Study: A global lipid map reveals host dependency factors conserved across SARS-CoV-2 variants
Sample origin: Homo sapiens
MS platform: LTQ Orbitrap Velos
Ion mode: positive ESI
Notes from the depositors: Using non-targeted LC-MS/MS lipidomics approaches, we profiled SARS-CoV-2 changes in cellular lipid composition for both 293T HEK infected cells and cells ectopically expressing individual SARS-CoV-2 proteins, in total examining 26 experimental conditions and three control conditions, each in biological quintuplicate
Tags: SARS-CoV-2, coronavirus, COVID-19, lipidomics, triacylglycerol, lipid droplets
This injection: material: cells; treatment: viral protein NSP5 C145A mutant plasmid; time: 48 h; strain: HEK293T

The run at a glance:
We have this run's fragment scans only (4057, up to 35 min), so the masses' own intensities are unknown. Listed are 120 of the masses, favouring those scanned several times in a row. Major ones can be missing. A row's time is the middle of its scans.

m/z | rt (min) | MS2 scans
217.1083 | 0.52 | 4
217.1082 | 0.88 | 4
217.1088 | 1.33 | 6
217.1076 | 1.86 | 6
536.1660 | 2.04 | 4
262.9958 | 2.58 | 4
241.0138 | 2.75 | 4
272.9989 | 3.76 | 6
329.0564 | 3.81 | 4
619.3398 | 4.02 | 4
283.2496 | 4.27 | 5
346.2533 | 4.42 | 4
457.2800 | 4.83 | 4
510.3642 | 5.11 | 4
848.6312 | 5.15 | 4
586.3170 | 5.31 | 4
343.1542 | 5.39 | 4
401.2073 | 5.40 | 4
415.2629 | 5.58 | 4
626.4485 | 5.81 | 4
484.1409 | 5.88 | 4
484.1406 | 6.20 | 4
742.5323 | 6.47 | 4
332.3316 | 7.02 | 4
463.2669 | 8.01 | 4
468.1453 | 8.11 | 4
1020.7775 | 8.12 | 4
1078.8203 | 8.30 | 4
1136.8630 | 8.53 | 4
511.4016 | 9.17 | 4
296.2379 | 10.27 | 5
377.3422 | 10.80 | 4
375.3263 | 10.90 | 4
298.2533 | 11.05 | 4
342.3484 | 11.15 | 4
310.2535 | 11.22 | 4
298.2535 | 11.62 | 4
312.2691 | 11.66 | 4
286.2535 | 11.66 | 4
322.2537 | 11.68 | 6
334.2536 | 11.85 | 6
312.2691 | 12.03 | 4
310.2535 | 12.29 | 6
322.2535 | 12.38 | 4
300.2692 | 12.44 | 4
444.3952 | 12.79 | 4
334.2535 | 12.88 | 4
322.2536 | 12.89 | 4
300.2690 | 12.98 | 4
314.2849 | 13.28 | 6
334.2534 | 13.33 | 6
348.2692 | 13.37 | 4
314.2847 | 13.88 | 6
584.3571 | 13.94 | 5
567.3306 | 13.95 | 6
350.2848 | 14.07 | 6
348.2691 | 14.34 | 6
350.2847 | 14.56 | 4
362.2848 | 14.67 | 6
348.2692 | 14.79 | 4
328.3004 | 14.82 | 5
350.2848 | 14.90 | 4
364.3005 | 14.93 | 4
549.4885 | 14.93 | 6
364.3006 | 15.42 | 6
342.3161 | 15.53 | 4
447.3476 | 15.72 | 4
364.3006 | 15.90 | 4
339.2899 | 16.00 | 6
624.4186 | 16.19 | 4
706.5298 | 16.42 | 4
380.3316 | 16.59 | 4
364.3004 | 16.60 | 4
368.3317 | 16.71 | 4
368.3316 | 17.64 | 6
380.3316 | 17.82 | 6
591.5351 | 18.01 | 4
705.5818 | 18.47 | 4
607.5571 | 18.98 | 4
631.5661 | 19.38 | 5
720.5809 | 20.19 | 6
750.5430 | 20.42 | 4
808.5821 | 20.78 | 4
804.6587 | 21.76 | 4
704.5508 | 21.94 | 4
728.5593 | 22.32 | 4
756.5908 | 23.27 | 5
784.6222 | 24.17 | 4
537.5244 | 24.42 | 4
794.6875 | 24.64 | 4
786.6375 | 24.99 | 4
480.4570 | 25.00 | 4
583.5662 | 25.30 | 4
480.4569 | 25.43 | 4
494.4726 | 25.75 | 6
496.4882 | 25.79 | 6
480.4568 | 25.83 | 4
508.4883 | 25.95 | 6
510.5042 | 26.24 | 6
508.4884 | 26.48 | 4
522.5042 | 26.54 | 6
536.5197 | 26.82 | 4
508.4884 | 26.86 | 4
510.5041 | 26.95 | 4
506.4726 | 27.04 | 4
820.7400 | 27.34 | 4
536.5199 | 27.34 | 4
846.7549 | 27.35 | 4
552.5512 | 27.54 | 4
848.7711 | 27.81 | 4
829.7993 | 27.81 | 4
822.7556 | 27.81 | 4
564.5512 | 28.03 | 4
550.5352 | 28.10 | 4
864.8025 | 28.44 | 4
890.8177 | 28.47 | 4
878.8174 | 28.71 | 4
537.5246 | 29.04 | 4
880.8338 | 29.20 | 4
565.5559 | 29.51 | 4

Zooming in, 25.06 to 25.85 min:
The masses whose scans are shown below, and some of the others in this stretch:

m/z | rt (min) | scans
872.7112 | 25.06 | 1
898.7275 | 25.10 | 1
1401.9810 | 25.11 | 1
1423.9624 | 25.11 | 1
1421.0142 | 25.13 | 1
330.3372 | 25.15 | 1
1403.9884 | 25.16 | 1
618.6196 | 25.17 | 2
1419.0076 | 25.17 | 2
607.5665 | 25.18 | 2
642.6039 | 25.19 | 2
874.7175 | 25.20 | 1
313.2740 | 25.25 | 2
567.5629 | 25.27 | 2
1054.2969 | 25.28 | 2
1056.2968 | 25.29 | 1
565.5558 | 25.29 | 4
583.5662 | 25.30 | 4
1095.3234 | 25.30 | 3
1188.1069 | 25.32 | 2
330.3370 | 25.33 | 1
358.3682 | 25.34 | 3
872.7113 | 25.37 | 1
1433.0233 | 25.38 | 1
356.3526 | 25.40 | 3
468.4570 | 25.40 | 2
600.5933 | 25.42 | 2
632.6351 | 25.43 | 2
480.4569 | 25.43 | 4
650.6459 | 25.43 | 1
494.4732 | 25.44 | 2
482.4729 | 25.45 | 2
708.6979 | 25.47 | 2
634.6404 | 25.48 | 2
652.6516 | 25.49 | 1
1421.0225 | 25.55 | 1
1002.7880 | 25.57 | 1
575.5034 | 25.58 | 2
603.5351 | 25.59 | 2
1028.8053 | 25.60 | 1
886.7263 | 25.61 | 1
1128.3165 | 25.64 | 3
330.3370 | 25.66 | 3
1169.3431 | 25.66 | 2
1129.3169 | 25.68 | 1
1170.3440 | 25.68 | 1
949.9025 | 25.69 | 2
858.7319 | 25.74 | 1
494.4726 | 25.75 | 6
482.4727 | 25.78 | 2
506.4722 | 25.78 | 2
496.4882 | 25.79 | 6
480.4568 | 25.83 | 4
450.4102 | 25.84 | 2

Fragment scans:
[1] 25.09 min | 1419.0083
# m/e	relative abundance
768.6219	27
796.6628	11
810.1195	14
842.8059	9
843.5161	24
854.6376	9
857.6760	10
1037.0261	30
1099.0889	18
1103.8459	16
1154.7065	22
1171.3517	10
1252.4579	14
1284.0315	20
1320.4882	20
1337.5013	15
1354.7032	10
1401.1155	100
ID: Ion formula probably C77H146NO17P2+. Some main peaks are unassigned, so the spectrum may be mixed.

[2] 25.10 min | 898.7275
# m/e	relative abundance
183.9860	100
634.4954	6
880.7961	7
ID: Ion formula probably C52H101NO8P+. A better scan would help confirm this.

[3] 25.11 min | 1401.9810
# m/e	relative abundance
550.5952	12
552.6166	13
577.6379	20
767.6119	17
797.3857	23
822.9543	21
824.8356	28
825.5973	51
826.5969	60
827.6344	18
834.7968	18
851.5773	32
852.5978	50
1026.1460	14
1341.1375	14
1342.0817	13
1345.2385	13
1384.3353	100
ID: Ion formula probably C77H143O17P2+. This ion alone may not settle the call. Some main peaks are unassigned, so the spectrum may be mixed.

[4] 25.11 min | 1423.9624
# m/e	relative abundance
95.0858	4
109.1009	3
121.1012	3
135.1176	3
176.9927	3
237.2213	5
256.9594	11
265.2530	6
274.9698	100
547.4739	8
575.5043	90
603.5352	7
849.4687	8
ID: Tentatively the lipid CL 68:4 (C77H142O17P2, [M+Na]+). Estimated probability 0.53.
Annotated peaks: 95.0858 C7H11+; 237.2213 C16H29O+; 256.9594 C3H8NaO8P2+; 265.2530 C18H33O+; 274.9698 C3H10NaO9P2+

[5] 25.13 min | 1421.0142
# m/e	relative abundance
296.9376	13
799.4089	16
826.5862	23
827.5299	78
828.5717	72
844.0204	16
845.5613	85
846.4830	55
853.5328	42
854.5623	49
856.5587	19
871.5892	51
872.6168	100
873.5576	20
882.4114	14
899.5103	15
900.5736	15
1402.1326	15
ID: Ion formula probably C77H146NO17P2+. What was isolated is the M+2 isotope of that ion.

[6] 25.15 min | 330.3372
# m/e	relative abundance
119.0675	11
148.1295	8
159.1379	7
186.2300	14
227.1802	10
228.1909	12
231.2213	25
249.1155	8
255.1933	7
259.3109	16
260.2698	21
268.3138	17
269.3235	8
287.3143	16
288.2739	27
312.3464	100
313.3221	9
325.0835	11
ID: Ion formula probably C20H44NO2+. Some main peaks are unassigned, so the spectrum may be mixed.

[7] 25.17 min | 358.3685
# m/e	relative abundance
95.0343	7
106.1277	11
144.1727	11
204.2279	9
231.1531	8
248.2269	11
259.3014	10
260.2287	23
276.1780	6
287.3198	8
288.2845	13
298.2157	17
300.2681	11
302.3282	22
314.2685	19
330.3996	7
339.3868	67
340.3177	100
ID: Ion formula probably C22H48NO2+. Some main peaks are unassigned, so the spectrum may be mixed.

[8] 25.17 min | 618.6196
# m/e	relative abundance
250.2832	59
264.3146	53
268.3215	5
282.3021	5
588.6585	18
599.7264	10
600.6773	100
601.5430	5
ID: Ion formula probably C41H80NO2+. A better scan would help confirm this. Some main peaks are unassigned, so the spectrum may be mixed.

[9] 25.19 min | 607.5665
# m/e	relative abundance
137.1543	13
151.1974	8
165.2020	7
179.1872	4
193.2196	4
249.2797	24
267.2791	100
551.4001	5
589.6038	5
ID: Ion formula C39H75O4+; adduct and structure open. A better scan would help confirm this. Some main peaks are unassigned, so the spectrum may be mixed.

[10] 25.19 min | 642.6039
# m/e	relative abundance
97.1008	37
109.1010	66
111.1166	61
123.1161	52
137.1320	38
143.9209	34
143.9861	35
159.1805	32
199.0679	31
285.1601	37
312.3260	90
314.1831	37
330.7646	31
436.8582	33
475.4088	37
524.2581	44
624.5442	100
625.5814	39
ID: Ion formula C39H80NO5+; adduct and structure open.

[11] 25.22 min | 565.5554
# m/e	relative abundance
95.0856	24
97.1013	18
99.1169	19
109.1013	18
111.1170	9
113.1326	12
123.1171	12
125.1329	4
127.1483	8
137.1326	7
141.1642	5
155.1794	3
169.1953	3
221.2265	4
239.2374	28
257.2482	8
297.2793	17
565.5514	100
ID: Candidate ion formulas, none certain: C37H73O3+ 0.90. Top candidate: [M+H]+ of C37H72O3. Assuming C37H73O3+: fragment formulas: 297.2793 C19H37O2+, 257.2482 C16H33O2+, 239.2374 C16H31O+, 221.2265 C16H29+, 169.1953 C12H25+, 155.1794 C11H23+, 141.1642 C10H21+, 137.1326 C10H17+, 127.1483 C9H19+, 125.1329 C9H17+, 123.1171 C9H15+, 113.1326 C8H17+, 111.1170 C8H15+, 109.1013 C8H13+, 99.1169 C7H15+, 97.1013 C7H13+, 95.0856 C7H11+.

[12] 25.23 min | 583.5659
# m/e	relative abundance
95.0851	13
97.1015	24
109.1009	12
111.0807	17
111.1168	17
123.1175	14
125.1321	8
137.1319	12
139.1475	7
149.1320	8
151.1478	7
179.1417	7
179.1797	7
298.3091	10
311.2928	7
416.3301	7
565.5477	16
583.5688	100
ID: Ion formula probably C37H75O4+. A better scan would help confirm this. Estimated probability 0.85.
Annotated peaks: 95.0851 C7H11+; 97.1015 C7H13+; 109.1009 C8H13+; 111.0807 C7H11O+; 111.1168 C8H15+; 123.1175 C9H15+; 125.1321 C9H17+; 137.1319 C10H17+; 139.1475 C10H19+; 149.1320 C11H17+; 151.1478 C11H19+; 179.1797 C13H23+; 583.5688 C37H75O4+ (precursor)

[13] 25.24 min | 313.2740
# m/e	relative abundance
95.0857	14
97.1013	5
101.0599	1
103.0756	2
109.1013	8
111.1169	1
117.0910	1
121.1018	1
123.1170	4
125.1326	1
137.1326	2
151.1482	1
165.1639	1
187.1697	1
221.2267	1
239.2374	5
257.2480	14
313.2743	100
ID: Ion formula C19H37O3+; adduct and structure open. Estimated probability 1.00. Class: Glycerolipids.
Annotated peaks: 95.0857 C7H11+; 97.1013 C7H13+; 101.0599 C5H9O2+; 103.0756 C5H11O2+; 109.1013 C8H13+; 111.1169 C8H15+; 117.0910 C6H13O2+; 123.1170 C9H15+; 125.1326 C9H17+; 137.1326 C10H17+; 151.1482 C11H19+; 187.1697 C11H23O2+; 221.2267 C16H29+ (loss of C3H8O3); 239.2374 C16H31O+ (loss of C3H6O2); 257.2480 C16H33O2+ (loss of C3H4O); 313.2743 C19H37O3+ (precursor)

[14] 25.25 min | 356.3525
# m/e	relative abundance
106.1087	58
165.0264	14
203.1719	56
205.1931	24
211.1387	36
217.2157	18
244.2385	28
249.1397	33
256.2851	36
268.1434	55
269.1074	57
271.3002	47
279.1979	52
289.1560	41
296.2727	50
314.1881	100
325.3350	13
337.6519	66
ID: Ion formula probably C22H46NO2+. Some main peaks are unassigned, so the spectrum may be mixed.

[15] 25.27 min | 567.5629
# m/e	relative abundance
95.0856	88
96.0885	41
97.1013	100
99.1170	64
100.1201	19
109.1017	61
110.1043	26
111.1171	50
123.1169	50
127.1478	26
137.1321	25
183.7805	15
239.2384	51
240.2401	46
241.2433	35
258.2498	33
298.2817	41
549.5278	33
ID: Fragments with one fitting formula: 137.1321 C10H17+, 127.1478 C9H19+, 123.1169 C9H15+, 111.1171 C8H15+, 109.1017 C8H13+, 99.1170 C7H15+, 97.1013 C7H13+, 95.0856 C7H11+. Candidate ion formulas, none certain: C39H71N2+ 0.13.

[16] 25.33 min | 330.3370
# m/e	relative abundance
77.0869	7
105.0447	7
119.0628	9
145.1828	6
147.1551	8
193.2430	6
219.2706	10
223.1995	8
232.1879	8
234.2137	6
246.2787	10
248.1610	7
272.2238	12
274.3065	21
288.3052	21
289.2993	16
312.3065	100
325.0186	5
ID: Ion formula probably C20H44NO2+. Some main peaks are unassigned, so the spectrum may be mixed.

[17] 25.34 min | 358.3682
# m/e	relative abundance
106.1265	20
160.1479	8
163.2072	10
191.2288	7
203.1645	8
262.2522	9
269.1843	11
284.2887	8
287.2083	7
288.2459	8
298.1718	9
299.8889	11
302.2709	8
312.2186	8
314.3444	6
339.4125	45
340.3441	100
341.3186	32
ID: Ion formula probably C22H48NO2+.

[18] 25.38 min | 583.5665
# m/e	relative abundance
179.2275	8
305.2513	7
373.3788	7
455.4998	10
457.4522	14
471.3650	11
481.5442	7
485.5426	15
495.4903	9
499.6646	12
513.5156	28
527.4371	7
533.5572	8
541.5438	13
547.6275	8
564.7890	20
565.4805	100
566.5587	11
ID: Ion formula probably C37H75O4+. A better scan would help confirm this.

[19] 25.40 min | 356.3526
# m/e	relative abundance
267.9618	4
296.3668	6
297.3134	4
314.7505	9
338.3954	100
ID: Ion formula C22H46NO2+; adduct and structure open. Some main peaks are unassigned, so the spectrum may be mixed.

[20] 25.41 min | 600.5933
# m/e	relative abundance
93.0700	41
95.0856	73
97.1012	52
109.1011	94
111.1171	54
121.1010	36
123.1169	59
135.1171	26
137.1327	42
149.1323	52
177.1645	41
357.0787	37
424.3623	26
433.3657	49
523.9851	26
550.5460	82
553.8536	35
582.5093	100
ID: Ion formula probably C37H78NO4+. A better scan would help confirm this. Estimated probability 0.79.
Annotated peaks: 93.0700 C7H9+; 95.0856 C7H11+; 97.1012 C7H13+; 109.1011 C8H13+; 111.1171 C8H15+; 121.1010 C9H13+; 123.1169 C9H15+; 135.1171 C10H15+; 137.1327 C10H17+; 149.1323 C11H17+; 177.1645 C13H21+

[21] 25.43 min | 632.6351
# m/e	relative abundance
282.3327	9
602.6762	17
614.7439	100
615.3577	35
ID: Ion formula C42H82NO2+; adduct and structure open. A better scan would help confirm this. Some main peaks are unassigned, so the spectrum may be mixed.

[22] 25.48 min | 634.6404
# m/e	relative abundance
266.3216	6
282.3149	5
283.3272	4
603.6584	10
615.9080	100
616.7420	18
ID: Reads as inorganic or metal-containing ion. Estimated probability 0.80.

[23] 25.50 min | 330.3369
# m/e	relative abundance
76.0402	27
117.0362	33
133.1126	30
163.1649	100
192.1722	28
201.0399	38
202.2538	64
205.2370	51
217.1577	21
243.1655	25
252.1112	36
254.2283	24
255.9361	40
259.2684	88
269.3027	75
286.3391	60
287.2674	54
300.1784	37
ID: Ion formula probably C20H44NO2+. Some main peaks are unassigned, so the spectrum may be mixed.

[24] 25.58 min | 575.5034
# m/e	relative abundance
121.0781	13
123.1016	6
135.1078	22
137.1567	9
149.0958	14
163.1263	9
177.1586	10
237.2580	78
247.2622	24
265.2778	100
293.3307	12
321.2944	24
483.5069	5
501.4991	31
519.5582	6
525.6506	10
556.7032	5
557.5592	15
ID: Ion formula probably C37H67O4+. A better scan would help confirm this.

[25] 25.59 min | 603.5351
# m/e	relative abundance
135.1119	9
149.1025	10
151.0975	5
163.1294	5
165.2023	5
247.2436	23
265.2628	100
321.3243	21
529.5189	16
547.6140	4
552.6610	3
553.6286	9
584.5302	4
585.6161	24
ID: Ion formula probably C39H71O4+. Some main peaks are unassigned, so the spectrum may be mixed.

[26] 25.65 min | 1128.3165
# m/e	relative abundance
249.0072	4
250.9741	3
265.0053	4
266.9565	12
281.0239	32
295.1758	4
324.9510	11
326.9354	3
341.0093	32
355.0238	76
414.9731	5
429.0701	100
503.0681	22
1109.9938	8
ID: Reads as siloxane background ion. A better scan would help confirm this. Estimated probability 0.93.

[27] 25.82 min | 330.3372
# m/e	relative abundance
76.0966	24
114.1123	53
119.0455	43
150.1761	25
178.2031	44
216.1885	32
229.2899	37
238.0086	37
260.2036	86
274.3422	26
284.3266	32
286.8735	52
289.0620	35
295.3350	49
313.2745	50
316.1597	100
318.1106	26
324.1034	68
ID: Ion formula probably C20H44NO2+. Some main peaks are unassigned, so the spectrum may be mixed.

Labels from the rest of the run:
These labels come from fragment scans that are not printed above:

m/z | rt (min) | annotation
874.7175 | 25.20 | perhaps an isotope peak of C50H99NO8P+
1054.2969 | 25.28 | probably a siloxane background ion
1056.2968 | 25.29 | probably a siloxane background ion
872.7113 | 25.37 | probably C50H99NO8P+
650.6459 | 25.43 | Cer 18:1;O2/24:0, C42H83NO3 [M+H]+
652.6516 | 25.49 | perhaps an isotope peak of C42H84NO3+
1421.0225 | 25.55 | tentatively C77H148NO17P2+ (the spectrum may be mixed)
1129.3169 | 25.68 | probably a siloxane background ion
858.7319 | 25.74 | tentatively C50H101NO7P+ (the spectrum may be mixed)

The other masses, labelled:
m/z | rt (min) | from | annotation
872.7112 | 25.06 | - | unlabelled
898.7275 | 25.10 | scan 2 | tentatively C52H101NO8P+
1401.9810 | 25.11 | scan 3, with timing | probably [M+H]+ of the molecule that gives 1423.9624 (tentatively CL 68:4)
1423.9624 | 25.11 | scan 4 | tentatively CL 68:4, C77H142O17P2 [M+Na]+
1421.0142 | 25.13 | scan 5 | perhaps an isotope peak of C77H146NO17P2+
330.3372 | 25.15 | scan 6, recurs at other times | tentatively C20H44NO2+ (the spectrum may be mixed) (perhaps background, or a peak's tail)
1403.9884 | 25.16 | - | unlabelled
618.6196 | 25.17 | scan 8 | tentatively C41H80NO2+ (the spectrum may be mixed)
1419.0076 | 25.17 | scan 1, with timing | probably [M+NH4]+ of the molecule that gives 1423.9624 (tentatively CL 68:4)
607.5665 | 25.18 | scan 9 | probably C39H75O4+ (the spectrum may be mixed)
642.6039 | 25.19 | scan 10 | probably C39H80NO5+
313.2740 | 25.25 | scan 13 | C19H37O3+
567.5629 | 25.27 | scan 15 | unlabelled
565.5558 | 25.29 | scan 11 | unlabelled
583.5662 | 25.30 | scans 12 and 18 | tentatively C37H75O4+
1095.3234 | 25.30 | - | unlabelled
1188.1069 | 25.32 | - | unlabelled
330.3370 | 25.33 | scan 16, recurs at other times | tentatively C20H44NO2+ (the spectrum may be mixed) (perhaps background, or a peak's tail)
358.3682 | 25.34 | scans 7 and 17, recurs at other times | tentatively C22H48NO2+ (the spectrum may be mixed) (perhaps background, or a peak's tail)
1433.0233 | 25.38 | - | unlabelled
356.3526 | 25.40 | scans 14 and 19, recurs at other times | tentatively C22H46NO2+ (the spectrum may be mixed) (perhaps background, or a peak's tail)
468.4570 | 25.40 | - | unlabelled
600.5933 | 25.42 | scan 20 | tentatively C37H78NO4+
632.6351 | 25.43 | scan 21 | probably C42H82NO2+ (the spectrum may be mixed)
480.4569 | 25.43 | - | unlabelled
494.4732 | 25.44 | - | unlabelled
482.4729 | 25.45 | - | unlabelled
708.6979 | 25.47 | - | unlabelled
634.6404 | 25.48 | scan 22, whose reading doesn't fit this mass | unlabelled
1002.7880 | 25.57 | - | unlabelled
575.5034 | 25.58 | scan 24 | tentatively C37H67O4+
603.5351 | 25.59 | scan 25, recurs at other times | tentatively C39H71O4+ (the spectrum may be mixed) (perhaps background, or a peak's tail)
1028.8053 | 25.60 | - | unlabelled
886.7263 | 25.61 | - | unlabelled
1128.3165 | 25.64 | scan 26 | probably a siloxane background ion
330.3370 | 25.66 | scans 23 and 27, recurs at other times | tentatively C20H44NO2+ (the spectrum may be mixed) (perhaps background, or a peak's tail)
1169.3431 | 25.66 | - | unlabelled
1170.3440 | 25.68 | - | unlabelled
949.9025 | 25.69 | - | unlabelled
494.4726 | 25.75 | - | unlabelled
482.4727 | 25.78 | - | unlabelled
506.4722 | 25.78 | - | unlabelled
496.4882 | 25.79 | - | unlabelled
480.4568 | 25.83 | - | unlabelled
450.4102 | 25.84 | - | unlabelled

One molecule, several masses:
- At 25.11 min, 3 masses probably come from one molecule, tentatively CL 68:4 (C77H142O17P2): 1423.9624 [M+Na]+, 1401.9810 [M+H]+ and 1419.0076 [M+NH4]+.